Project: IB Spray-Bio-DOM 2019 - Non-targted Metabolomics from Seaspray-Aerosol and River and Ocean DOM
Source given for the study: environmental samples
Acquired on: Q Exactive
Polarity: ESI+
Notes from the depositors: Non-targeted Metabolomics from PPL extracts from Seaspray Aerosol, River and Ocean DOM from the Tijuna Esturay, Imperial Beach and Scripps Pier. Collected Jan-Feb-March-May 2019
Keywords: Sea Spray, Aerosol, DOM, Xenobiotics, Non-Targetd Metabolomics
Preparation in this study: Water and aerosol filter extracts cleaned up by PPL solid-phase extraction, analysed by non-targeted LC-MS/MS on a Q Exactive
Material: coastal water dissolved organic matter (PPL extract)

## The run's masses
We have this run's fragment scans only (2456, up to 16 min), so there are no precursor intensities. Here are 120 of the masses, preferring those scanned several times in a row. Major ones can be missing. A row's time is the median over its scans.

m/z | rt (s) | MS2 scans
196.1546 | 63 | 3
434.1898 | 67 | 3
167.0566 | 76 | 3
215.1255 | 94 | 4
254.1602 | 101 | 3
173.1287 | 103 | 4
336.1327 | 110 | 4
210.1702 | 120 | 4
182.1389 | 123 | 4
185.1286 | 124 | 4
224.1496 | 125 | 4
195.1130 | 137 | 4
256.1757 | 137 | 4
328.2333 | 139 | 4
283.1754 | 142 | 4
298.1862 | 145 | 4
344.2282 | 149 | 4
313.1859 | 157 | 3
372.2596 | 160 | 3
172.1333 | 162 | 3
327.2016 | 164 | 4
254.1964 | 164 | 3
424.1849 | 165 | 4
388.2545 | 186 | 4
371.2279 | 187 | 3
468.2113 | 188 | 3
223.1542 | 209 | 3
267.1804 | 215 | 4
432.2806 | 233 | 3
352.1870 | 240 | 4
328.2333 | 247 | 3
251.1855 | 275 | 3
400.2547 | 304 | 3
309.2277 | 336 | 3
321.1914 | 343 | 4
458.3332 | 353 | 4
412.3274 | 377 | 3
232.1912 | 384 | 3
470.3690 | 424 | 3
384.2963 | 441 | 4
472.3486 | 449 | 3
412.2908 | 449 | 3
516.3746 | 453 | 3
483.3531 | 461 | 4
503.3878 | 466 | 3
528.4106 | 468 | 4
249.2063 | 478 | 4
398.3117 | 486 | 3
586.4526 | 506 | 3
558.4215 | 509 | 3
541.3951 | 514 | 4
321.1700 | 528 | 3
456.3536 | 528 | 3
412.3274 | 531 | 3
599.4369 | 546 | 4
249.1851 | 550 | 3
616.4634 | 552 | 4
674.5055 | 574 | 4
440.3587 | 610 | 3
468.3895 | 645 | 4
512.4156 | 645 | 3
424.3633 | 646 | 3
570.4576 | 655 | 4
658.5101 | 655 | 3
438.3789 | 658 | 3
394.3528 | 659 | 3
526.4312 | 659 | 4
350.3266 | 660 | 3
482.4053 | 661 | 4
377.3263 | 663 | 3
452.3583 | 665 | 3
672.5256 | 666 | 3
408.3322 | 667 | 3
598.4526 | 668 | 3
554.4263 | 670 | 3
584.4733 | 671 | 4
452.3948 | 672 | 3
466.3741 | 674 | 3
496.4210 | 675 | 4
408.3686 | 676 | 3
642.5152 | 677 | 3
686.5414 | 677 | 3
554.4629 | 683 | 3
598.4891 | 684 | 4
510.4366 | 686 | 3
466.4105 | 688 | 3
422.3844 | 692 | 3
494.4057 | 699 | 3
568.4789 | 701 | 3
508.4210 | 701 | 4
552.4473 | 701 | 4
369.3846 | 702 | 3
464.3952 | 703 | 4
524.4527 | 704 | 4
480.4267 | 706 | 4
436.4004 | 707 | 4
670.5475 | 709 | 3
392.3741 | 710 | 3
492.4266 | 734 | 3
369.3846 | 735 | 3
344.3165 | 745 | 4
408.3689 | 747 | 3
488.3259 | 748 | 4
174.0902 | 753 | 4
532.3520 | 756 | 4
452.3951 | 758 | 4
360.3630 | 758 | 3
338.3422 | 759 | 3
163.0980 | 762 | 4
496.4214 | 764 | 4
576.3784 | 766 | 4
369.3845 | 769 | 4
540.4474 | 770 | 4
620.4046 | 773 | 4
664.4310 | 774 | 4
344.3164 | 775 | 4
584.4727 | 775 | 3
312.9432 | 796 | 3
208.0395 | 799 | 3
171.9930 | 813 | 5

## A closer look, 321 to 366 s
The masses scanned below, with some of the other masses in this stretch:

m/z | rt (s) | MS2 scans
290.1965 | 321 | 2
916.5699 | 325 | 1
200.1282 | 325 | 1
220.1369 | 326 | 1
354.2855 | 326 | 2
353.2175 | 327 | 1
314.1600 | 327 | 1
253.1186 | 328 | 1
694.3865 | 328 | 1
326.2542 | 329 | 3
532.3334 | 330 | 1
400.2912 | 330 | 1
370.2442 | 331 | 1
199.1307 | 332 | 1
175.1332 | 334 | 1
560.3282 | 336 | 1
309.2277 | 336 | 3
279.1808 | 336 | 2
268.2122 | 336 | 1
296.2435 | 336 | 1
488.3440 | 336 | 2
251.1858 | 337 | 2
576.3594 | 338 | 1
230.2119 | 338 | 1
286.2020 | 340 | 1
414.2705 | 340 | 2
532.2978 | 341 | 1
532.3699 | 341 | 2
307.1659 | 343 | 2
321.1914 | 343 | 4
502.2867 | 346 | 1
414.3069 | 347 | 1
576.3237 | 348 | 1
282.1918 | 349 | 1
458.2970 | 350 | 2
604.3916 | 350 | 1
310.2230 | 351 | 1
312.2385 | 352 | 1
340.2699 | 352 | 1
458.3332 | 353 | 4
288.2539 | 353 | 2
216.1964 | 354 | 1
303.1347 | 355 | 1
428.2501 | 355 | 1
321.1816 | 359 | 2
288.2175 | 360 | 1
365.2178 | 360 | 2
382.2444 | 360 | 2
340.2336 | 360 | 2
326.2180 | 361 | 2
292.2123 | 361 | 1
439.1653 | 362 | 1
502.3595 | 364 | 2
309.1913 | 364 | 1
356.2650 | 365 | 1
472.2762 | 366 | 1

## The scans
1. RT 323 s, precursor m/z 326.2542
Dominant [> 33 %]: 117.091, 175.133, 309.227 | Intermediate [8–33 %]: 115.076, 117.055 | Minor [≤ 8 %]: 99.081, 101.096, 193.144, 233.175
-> Neutral losses: NH3 to 309.227. Tentatively PPG (5), CC(O)COC(C)COC(C)COC(C)COC(C)CO or a related isomer (C15H32O6, [M+NH4]+). Likely class: Organooxygen compounds.
Possible structures for C15H32O6 [M+NH4]+ (probability): PPG (5), CC(O)COC(C)COC(C)COC(C)COC(C)CO (0.33) | OCCCOCCCOCCCOCCCOCCCO (0.22) | CC(O)COCC(C)OCC(C)OCC(C)OCC(C)O (in silico) (0.06) | CC(O)COC(C)COCC(C)OCC(C)OCC(C)O (0.04) | CC(O)COCC(C)OC(C)COCC(C)OC(C)CO (0.03) | none of these (0.32)

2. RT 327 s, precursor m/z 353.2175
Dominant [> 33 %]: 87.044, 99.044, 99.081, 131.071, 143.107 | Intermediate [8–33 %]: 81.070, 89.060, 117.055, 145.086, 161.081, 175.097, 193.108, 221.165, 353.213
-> Ion C16H33O8+, likely [M+H]+ of C16H32O8; structure open.

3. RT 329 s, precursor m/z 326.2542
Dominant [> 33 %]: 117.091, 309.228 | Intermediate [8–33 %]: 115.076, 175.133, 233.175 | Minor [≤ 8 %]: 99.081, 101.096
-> Neutral losses: NH3 to 309.228. Tentatively PPG (5), CC(O)COC(C)COC(C)COC(C)COC(C)CO or a related isomer (C15H32O6, [M+NH4]+). Likely class: Organooxygen compounds.
Possible structures for C15H32O6 [M+NH4]+ (probability): PPG (5), CC(O)COC(C)COC(C)COC(C)COC(C)CO (0.33) | OCCCOCCCOCCCOCCCOCCCO (0.22) | CC(O)COCC(C)OCC(C)OCC(C)OCC(C)O (in silico) (0.06) | CC(O)COC(C)COCC(C)OCC(C)OCC(C)O (0.04) | CC(O)COCC(C)OC(C)COCC(C)OC(C)CO (0.03) | none of these (0.32)

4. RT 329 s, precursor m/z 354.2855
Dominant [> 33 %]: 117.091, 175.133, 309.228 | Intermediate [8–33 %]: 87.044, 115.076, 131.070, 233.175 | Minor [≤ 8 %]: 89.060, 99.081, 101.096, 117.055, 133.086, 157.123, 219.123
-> Ion C17H40NO6+, likely [M+NH4]+ of C17H36O6; structure open. Likely class: Organooxygen compounds.
Possible structures for C17H36O6 [M+NH4]+ (probability): CCOCC(C)OCC(C)OCC(C)OCC(C)OCC(C)O (0.43) | CCOC(C)COC(C)COC(C)COC(C)COC(C)CO (0.11) | CCOCCCOCCCOCCCOCCCOCCCO (in silico) (0.03) | none of these (0.43)

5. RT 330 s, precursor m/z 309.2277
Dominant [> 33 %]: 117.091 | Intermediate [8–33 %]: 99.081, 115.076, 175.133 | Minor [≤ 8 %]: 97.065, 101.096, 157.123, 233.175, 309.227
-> The ion is C15H33O6+. Likely class: Organooxygen compounds.

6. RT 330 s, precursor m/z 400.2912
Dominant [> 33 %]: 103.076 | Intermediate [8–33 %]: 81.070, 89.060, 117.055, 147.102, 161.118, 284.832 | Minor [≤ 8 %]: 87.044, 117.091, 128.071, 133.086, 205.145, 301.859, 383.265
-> Tentatively 1,4-bis[2-[2-(2-methoxyethoxy)ethoxy]ethoxy]butane, COCCOCCOCCOCCCCOCCOCCOCCOC or a related isomer (C18H38O8, [M+NH4]+). Likely class: Organooxygen compounds.

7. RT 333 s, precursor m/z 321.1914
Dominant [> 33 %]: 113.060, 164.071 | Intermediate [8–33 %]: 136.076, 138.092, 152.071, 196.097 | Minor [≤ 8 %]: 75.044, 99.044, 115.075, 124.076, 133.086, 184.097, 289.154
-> The ion is C15H29O7+. This ion alone may not settle the call. Much of the strong signal is not assigned to this ion.

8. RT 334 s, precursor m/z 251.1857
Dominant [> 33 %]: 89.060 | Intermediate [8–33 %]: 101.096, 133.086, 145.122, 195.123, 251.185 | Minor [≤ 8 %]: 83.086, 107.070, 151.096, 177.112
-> Tetraethyleneglycol monobutyl ether, C12H26O5, [M+H]+, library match (level 2). SMILES CCCCOCCOCCOCCOCCO

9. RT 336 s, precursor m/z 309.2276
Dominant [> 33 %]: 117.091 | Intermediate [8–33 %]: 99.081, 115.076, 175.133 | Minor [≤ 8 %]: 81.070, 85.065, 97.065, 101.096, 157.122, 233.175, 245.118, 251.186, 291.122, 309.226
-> Ion C15H33O6+, likely [M+H]+ of C15H32O6; structure open. Likely class: Organooxygen compounds.
Possible structures for C15H32O6 [M+H]+ (probability): PPG (5), CC(O)COC(C)COC(C)COC(C)COC(C)CO (0.19) | OCCCOCCCOCCCOCCCOCCCO (0.10) | CC(O)COCC(C)OC(C)COCC(C)OC(C)CO (0.08) | CC(O)COC(C)COCC(C)OCC(C)OCC(C)O (0.05) | CC(O)COCC(C)OCC(C)OCC(C)OCC(C)O (in silico) (0.03) | none of these (0.55)

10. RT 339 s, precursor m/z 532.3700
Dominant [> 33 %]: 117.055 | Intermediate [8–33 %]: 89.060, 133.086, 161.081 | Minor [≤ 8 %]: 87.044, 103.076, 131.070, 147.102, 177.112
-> Ion C24H54NO11+, likely [M+NH4]+ of C24H50O11; structure open. Likely class: Organooxygen compounds.
Possible structures for C24H50O11 [M+NH4]+ (probability): COCCOCCOCCOCCOCCOCCOCCOCCOCCOCCOC(C)C (0.19) | none of these (0.81)

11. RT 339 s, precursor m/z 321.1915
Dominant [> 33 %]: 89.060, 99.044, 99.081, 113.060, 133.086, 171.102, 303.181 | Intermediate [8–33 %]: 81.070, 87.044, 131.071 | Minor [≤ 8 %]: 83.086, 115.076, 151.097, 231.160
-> Neutral losses: H2O to 303.181. Ion C15H29O7+, likely [M+H]+ of C15H28O7; structure open.

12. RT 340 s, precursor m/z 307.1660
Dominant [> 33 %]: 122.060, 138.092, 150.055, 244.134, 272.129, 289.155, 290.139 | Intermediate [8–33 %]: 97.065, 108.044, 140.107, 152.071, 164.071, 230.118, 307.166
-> The ion is C16H23N2O4+.

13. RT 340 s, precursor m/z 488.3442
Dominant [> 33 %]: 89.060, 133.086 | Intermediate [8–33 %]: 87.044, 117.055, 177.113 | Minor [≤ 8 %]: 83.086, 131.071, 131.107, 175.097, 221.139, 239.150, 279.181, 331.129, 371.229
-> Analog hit: undecaethylene glycol | OCCOCCOCCOCCOCCOCCOCCOCCOCCOCCOCCO | [M+NH4]+ | delta -31.9898 | -O2. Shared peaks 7, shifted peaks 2. Likely C22H46O10, observed as [M+NH4]+. Likely change: two oxygens fewer. The link is tentative.

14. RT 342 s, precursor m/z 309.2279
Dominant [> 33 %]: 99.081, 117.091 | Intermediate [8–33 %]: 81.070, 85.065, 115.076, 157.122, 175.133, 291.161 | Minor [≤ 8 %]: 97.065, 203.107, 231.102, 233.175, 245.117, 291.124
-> Ion C15H33O6+, likely [M+H]+ of C15H32O6; structure open.

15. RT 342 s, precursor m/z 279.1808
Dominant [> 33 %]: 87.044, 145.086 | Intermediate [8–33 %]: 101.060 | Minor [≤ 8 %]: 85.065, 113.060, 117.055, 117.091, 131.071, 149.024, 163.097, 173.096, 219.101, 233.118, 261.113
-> Ion C13H27O6+, likely [M+H]+ of C13H26O6; structure open.

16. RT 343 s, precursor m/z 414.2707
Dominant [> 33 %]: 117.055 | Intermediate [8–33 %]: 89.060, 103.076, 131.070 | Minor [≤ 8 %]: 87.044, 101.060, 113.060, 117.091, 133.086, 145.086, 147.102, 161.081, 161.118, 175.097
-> Ion C18H40NO9+, likely [M+NH4]+ of C18H36O9; structure open.
Possible structures for C18H36O9 [M+NH4]+ (probability): COC(=O)COCCOCCOCCOCCOCCOCCOC(C)C (0.19) | CCOCCOCCOCCOCCOCCOCCOCCC(=O)OC (0.08) | none of these (0.73)

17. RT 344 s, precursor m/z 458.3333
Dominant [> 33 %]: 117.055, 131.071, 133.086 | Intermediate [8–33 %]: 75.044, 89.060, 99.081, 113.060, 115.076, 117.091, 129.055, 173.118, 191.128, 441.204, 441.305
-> Ion C21H48NO9+, likely [M+NH4]+ of C21H44O9; structure open.

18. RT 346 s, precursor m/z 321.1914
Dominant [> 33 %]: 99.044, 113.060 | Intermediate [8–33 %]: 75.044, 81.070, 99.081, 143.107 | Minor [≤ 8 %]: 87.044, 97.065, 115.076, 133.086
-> Ion C15H29O7+, likely [M+H]+ of C15H28O7; structure open.
Possible structures for C15H28O7 [M+H]+ (probability): C=CCOCC(O)COCC(O)COCC(O)COCC=C (0.19) | C=CC(=O)OC(C)COCC(COCC(C)O)OCC(C)O (0.06) | 1,3-bis[(2,2-dimethyl-1,3-dioxan-5-yl)oxy]propan-2-ol, CC1(C)OCC(OCC(O)COC2COC(C)(C)OC2)CO1 (0.04) | C=CCOCC(O)COCC(COCC=C)OCC(O)CO (0.04) | 1,3-bis[(2,2-dimethyl-1,3-dioxolan-4-yl)methoxy]propan-2-ol, CC1(C)OCC(COCC(O)COCC2COC(C)(C)O2)O1 (0.03) | none of these (0.64)

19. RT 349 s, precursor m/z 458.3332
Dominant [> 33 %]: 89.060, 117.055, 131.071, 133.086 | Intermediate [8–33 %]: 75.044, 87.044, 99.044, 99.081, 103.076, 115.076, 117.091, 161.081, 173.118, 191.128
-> Ion C21H48NO9+, likely [M+NH4]+ of C21H44O9; structure open.

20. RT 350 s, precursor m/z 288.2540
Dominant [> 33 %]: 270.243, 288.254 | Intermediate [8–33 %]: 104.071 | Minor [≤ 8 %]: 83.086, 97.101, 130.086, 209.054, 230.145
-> Ion C16H34NO3+, likely [M+H]+ of C16H33NO3; structure open.
Possible structures for C16H33NO3 [M+H]+ (probability): carboxymethyl-(2-hydroxydodecyl)-dimethylazanium, CCCCCCCCCCC(O)C[N+](C)(C)CC(=O)[O-] (0.30) | none of these (0.70)

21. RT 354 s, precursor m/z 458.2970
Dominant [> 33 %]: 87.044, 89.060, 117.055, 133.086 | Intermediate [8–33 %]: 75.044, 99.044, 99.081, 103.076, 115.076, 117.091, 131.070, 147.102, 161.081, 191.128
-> Ion C20H44NO10+, likely [M+NH4]+ of C20H40O10; structure open. This scan alone may not settle the call.

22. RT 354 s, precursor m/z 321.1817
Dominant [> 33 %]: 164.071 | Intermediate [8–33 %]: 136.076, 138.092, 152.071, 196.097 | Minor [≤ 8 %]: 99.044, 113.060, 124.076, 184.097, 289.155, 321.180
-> Ion C17H25N2O4+, likely [M+H]+ of C17H24N2O4; structure open. This scan alone may not settle the call.

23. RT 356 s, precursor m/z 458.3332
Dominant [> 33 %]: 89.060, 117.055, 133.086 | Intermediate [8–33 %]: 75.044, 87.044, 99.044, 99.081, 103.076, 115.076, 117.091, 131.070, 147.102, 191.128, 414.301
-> Ion C21H48NO9+, likely [M+NH4]+ of C21H44O9; structure open.

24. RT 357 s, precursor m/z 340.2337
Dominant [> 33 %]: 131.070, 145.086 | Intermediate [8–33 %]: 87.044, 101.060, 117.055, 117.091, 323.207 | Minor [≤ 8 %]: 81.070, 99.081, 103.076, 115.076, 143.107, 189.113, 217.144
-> Ion C15H34NO7+, likely [M+NH4]+ of C15H30O7; structure open.

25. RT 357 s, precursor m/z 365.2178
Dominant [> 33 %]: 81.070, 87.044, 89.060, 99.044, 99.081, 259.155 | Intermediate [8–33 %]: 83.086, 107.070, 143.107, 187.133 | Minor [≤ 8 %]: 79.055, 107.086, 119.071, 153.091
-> Ion C17H33O8+, likely [M+H]+ of C17H32O8; structure open.

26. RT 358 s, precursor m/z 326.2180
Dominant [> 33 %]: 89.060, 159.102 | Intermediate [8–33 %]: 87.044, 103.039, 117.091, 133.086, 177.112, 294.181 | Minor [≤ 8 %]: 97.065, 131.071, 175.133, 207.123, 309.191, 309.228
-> Ion C14H32NO7+, likely [M+NH4]+ of C14H28O7; structure open.

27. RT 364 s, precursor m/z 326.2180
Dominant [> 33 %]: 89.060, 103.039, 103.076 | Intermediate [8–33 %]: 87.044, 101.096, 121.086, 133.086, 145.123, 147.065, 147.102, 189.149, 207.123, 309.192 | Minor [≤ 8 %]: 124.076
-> Ion C14H32NO7+, likely [M+NH4]+ of C14H28O7; structure open.
Possible structures for C14H28O7 [M+NH4]+ (probability): 2-[2-[2-[2-(2-butoxyethoxy)ethoxy]ethoxy]ethoxy]acetic acid, CCCCOCCOCCOCCOCCOCC(=O)O (0.46) | none of these (0.54)

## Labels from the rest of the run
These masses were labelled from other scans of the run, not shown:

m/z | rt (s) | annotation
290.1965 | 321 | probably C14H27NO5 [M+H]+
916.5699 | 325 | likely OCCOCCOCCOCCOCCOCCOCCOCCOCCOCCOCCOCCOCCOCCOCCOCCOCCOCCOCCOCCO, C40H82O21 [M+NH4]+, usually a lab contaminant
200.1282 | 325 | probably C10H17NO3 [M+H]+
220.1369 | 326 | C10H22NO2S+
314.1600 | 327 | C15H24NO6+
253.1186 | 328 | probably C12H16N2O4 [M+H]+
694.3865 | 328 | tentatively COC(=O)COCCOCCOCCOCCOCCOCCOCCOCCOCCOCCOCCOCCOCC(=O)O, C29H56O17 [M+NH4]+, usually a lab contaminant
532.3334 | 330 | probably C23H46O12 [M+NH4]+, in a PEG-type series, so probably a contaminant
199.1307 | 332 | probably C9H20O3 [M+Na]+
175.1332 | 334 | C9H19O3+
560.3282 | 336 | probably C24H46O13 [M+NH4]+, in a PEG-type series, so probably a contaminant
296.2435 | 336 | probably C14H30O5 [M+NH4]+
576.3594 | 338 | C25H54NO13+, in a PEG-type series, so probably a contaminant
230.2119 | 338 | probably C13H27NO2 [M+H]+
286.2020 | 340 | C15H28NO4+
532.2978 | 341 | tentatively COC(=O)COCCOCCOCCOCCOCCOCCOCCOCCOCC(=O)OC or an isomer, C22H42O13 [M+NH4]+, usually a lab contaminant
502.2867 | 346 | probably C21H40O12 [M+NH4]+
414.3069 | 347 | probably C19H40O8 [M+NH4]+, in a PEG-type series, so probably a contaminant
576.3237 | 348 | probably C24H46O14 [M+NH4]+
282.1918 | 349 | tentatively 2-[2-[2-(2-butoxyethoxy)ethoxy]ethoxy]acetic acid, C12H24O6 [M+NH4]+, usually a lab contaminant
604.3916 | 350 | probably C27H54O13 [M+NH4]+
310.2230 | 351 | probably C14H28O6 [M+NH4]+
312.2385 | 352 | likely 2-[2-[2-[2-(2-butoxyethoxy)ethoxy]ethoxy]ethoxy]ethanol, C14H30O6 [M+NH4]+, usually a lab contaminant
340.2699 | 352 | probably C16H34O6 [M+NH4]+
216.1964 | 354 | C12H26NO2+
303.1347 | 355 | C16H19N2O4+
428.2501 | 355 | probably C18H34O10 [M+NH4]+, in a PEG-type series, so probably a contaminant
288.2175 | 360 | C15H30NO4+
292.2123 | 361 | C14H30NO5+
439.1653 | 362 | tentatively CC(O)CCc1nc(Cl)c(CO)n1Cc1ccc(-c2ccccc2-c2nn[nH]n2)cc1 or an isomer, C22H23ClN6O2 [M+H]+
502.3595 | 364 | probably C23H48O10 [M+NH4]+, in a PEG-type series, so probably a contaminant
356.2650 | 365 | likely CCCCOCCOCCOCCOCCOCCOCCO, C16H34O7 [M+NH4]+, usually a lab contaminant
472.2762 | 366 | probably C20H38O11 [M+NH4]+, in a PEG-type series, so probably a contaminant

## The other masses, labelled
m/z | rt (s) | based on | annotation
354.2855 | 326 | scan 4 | probably C17H36O6 [M+NH4]+
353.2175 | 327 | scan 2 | probably C16H32O8 [M+H]+, in a PEG-type series, so probably a contaminant
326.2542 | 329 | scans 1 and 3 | tentatively PPG (5) or an isomer, C15H32O6 [M+NH4]+, usually a lab contaminant
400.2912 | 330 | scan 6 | tentatively 1,4-bis[2-[2-(2-methoxyethoxy)ethoxy]ethoxy]butane or an isomer, C18H38O8 [M+NH4]+, usually a lab contaminant
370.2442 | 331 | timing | probably [M+NH4]+ of the molecule that gives 353.2175 (C16H32O8), in a PEG-type series, so probably a contaminant
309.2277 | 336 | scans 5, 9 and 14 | probably C15H32O6 [M+H]+
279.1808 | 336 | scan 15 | probably C13H26O6 [M+H]+
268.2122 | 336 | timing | probably [M+NH4]+ of the molecule that gives 251.1858 (putatively Tetraethyleneglycol monobutyl ether), usually a lab contaminant
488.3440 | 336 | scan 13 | probably C22H46O10 [M+NH4]+, in a PEG-type series, so probably a contaminant
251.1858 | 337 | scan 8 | putatively Tetraethyleneglycol monobutyl ether, C12H26O5 [M+H]+, usually a lab contaminant
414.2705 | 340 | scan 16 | probably C18H36O9 [M+NH4]+, in a PEG-type series, so probably a contaminant
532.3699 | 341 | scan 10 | probably C24H50O11 [M+NH4]+, in a PEG-type series, so probably a contaminant
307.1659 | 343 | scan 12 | C16H23N2O4+
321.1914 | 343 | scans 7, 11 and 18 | probably C15H28O7 [M+H]+
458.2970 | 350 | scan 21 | probably C20H40O10 [M+NH4]+, in a PEG-type series, so probably a contaminant
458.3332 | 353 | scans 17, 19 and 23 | probably C21H44O9 [M+NH4]+, in a PEG-type series, so probably a contaminant
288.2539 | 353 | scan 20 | probably C16H33NO3 [M+H]+
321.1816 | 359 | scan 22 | probably C17H24N2O4 [M+H]+
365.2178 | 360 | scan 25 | probably C17H32O8 [M+H]+
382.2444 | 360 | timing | probably [M+NH4]+ of the molecule that gives 365.2178 (C17H32O8)
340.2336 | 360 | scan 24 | probably C15H30O7 [M+NH4]+, in a PEG-type series, so probably a contaminant
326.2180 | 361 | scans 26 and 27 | probably C14H28O7 [M+NH4]+, in a PEG-type series, so probably a contaminant
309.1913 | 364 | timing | probably [M+H]+ of the molecule that gives 326.2180 (C14H28O7), in a PEG-type series, so probably a contaminant

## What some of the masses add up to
- At 327 s, 2 masses probably come from one molecule, C16H32O8, in a PEG-type series, so probably a contaminant: 353.2175 [M+H]+ and 370.2442 [M+NH4]+.
- At 337 s, 2 masses probably come from one molecule, putatively Tetraethyleneglycol monobutyl ether (C12H26O5), usually a lab contaminant: 251.1858 [M+H]+ and 268.2122 [M+NH4]+.
- At 360 s, 2 masses probably come from one molecule, C17H32O8: 365.2178 [M+H]+ and 382.2444 [M+NH4]+.
- At 361 s, 2 masses probably come from one molecule, C14H28O7, in a PEG-type series, so probably a contaminant: 326.2180 [M+NH4]+ and 309.1913 [M+H]+.